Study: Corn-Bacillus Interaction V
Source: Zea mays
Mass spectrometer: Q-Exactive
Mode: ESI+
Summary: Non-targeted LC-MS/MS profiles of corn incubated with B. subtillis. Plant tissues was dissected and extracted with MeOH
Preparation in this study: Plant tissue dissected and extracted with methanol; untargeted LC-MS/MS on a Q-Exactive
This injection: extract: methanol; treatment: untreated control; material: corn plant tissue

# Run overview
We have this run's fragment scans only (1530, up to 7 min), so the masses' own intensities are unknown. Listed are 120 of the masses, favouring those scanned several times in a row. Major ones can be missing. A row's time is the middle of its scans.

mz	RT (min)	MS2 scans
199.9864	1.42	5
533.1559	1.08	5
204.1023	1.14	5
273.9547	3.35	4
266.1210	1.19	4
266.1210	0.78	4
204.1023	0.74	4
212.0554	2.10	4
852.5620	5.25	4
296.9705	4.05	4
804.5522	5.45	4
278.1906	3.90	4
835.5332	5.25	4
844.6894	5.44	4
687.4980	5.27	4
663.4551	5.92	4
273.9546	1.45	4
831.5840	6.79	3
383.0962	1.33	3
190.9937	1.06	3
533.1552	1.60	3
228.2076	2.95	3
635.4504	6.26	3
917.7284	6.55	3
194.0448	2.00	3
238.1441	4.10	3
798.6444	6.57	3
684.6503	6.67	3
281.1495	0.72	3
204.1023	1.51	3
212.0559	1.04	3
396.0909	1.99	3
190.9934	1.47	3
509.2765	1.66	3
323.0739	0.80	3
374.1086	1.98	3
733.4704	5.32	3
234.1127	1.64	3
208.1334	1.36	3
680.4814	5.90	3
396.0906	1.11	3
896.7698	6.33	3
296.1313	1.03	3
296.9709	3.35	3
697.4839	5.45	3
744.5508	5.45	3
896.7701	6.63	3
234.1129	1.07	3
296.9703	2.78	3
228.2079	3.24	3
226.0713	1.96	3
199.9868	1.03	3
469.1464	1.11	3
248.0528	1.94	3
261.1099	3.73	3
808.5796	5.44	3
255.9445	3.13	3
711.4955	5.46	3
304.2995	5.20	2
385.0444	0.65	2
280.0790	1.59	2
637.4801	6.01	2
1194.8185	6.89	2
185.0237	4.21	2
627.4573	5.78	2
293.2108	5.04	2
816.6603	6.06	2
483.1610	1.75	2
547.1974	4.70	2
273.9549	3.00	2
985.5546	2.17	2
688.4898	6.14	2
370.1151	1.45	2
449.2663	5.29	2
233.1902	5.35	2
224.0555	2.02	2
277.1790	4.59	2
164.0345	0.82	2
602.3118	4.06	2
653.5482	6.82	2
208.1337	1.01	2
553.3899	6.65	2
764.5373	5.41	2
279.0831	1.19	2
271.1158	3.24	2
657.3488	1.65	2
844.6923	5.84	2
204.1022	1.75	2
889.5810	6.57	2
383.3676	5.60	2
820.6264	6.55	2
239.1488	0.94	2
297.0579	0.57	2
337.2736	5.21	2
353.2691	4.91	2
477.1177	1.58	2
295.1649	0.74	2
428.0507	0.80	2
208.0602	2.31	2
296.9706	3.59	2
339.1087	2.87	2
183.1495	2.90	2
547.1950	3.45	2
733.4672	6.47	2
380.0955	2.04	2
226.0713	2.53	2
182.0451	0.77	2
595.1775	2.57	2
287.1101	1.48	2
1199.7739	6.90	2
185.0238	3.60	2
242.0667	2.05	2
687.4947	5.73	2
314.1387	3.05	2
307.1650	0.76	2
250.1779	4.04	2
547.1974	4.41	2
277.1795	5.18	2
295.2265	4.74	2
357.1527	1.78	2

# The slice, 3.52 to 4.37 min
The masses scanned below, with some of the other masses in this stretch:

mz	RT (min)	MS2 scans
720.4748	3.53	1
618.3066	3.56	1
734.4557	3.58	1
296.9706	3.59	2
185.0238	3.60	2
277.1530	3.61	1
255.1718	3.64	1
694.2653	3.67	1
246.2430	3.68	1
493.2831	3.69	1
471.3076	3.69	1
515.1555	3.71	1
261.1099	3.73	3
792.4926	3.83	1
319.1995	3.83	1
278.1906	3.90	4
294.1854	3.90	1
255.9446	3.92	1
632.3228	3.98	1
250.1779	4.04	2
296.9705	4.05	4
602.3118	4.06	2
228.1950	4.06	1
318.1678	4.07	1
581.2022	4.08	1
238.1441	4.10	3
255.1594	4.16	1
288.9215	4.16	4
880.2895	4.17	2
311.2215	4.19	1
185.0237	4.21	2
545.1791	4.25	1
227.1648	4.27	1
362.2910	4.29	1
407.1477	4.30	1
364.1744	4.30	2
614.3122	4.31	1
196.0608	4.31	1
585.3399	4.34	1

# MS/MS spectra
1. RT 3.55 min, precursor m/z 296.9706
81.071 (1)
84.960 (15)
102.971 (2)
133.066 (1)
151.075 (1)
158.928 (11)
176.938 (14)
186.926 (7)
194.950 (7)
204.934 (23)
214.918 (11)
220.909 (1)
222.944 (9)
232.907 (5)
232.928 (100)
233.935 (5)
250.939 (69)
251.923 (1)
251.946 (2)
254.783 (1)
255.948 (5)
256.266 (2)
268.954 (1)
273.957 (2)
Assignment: Reads as inorganic or metal-containing ion.

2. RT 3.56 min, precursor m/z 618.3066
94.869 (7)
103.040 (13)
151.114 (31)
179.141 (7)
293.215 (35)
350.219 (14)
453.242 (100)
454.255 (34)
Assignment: Ion formula probably C28H48N3O10S+. This scan alone may not settle the call.

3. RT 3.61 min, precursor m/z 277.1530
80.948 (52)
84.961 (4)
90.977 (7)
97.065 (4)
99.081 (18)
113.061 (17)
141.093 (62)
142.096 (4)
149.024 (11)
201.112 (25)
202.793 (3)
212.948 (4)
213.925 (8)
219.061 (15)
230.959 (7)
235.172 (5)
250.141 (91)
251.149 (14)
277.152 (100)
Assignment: Losses from the precursor: HCN to 250.141. Small ions: 99.081 C6H11O+.

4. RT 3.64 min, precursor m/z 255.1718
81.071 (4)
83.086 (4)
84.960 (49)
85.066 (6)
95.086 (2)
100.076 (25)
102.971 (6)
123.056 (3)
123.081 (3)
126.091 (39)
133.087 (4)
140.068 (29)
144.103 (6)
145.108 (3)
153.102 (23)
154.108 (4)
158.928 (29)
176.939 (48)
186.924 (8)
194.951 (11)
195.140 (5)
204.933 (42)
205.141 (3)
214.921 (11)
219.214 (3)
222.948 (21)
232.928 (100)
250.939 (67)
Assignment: Ion formula probably C16H24NaO+. This ion alone may not settle the call. Some main peaks are unassigned, so the spectrum may be mixed.

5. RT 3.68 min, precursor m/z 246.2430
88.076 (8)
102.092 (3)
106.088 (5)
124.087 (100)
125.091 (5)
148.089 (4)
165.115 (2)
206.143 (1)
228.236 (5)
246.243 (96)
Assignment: Composition C14H32NO2+; not identified further.

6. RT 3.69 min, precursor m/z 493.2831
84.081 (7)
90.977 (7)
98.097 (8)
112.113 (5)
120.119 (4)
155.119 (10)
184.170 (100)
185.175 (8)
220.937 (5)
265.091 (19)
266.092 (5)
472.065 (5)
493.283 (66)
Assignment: C28H37N4O4+; most likely C28H36N4O4 as [M+H]+. No structure assigned. This scan alone may not settle the call.
Possible structures for C28H36N4O4 [M+H]+ (probability): O=C1C2c3cc(ccc3OC2c2ccc(O)cc2)C2CC(O)=NCCCN1CCCCNCCCN2 30%; O=C1CC2NCCCCNCCCN(CCCN1)C(=O)C1c3cc2ccc3OC1c1ccc(O)cc1 7%; O=C1CC2NCCCNCCCCN(CCCN1)C(=O)C=Cc1ccc(O)c(c1)Oc1ccc2cc1 6%; O=C1CC2NCCCNCCCCN(CCCN1)C(=O)C1c3c(cccc32)OC1c1ccc(O)cc1 5%; other 52%

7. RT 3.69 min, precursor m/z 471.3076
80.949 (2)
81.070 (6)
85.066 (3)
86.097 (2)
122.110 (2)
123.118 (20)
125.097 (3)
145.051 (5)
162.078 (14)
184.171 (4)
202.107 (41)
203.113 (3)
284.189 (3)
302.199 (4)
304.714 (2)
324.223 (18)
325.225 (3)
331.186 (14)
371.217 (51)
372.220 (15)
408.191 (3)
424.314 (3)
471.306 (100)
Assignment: Ion formula probably C24H43N2O7+. This scan alone may not settle the call.

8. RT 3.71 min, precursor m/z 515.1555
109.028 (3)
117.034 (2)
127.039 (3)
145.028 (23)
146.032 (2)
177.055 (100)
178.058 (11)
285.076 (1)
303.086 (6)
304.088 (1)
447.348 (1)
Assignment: C26H27O11+; most likely C26H26O11 as [M+H]+. No structure assigned.
Possible structures for C26H28O12 [M+H-H2O]+ (probability): COc1cc(C=CC(=O)OC2C(O)C(O)C(O)C(OC(=O)C=Cc3ccc(O)c(OC)c3)C2O)ccc1O 9%; COc1cc(C=CC(=O)OC2C(O)C(O)C(OC(=O)C=Cc3ccc(O)c(OC)c3)C(O)C2O)ccc1O 6%; other 85%

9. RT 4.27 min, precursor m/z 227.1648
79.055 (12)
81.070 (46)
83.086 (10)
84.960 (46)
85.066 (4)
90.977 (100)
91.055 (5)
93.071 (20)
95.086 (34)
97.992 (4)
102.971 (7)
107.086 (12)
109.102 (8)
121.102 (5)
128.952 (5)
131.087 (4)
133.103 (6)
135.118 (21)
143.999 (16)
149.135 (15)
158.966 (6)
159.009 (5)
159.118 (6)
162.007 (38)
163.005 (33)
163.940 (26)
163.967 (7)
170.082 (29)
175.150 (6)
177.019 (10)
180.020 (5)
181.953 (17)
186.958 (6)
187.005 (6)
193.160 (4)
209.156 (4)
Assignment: C13H23O3+; most likely C13H22O3 as [M+H]+. No structure assigned. Some main peaks are unassigned, so the spectrum may be mixed.

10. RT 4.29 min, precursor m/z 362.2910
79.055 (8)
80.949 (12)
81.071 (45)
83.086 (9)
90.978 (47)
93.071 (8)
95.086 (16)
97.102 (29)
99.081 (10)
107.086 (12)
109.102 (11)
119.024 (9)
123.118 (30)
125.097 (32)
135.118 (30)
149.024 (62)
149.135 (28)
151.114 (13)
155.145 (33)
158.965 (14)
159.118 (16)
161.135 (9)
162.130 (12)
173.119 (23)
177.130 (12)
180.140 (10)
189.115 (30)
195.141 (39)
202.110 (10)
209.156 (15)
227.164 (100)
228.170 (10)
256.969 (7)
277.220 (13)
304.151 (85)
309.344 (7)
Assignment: Ion formula probably C19H40NO5+. Some main peaks are unassigned, so the spectrum may be mixed.

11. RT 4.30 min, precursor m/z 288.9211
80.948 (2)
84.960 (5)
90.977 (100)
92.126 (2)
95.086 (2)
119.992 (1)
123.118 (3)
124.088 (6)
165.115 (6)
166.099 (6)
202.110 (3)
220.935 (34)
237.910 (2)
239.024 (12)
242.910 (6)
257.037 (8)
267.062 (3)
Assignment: Reads as inorganic or metal-containing ion.

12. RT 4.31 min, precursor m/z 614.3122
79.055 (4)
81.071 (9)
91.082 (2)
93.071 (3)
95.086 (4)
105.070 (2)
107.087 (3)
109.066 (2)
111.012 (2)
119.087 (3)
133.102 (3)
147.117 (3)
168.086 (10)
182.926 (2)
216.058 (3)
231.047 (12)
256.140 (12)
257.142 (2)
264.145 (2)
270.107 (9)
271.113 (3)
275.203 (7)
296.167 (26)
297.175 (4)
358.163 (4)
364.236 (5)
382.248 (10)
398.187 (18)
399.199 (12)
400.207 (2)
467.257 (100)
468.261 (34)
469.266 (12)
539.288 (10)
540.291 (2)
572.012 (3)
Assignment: C29H48N3O9S+; most likely C29H47N3O9S as [M+H]+. No structure assigned. This ion alone may not settle the call.

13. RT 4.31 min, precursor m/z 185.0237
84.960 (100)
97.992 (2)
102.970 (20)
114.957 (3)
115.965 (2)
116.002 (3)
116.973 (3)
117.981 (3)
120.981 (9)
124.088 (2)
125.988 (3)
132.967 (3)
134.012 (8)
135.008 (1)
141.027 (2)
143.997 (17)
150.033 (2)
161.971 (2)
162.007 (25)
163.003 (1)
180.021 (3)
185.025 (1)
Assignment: Reads as calcium adduct ion (CaC5H9N2O3+).

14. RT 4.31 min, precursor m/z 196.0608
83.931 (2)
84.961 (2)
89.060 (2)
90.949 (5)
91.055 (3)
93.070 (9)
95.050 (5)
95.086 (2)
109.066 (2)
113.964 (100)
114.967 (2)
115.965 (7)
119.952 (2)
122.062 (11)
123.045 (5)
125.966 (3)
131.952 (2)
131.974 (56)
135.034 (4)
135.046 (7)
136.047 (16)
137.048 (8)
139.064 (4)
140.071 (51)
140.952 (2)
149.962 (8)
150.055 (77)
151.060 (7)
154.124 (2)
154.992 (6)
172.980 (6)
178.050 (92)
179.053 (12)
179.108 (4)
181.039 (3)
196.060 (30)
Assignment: Losses from the precursor: H2O to 178.050, CH2O2 to 150.055, C2H2O3 to 122.062. Small ions: 93.070 C7H9+.

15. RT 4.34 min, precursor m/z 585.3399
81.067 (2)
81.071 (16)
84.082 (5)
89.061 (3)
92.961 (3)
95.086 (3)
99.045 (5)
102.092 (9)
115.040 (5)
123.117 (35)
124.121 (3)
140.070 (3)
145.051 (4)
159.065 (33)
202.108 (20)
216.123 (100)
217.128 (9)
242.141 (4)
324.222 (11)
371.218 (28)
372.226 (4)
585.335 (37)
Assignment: Ion formula probably C29H49N2O10+.

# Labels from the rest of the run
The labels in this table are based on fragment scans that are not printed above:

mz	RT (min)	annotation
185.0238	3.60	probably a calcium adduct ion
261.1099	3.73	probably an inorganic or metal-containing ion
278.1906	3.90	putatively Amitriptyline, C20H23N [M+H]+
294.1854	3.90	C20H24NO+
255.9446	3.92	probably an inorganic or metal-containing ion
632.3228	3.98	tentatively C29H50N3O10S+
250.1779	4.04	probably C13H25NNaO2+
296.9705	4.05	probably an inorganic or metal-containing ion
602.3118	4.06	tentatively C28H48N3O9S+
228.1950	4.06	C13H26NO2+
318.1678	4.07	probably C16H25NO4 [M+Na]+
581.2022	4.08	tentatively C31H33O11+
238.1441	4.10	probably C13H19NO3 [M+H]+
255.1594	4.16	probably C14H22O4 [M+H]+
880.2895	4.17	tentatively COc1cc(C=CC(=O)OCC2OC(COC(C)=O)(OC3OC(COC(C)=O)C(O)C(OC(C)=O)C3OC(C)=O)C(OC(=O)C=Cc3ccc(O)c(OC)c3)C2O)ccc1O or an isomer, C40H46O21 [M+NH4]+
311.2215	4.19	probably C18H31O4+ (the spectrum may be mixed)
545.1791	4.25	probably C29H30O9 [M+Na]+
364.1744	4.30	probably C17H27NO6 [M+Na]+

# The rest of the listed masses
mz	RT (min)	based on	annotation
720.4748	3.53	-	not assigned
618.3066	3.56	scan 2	tentatively C28H48N3O10S+
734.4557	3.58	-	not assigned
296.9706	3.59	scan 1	probably an inorganic or metal-containing ion
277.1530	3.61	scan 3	not assigned
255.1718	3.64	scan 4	tentatively C16H24NaO+ (the spectrum may be mixed)
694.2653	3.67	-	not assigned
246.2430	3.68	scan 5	probably C14H32NO2+
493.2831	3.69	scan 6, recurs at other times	probably C28H36N4O4 [M+H]+ (perhaps background, or a peak's tail)
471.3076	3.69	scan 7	tentatively C24H43N2O7+
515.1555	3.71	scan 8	probably C26H26O11 [M+H]+
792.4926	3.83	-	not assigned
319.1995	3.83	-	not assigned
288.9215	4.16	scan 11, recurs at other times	probably an inorganic or metal-containing ion (perhaps background, or a peak's tail)
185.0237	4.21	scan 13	probably a calcium adduct ion
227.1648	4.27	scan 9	probably C13H22O3 [M+H]+ (the spectrum may be mixed)
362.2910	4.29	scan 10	tentatively C19H40NO5+ (the spectrum may be mixed)
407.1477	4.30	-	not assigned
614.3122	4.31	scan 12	probably C29H47N3O9S [M+H]+
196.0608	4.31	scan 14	not assigned
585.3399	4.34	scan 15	tentatively C29H49N2O10+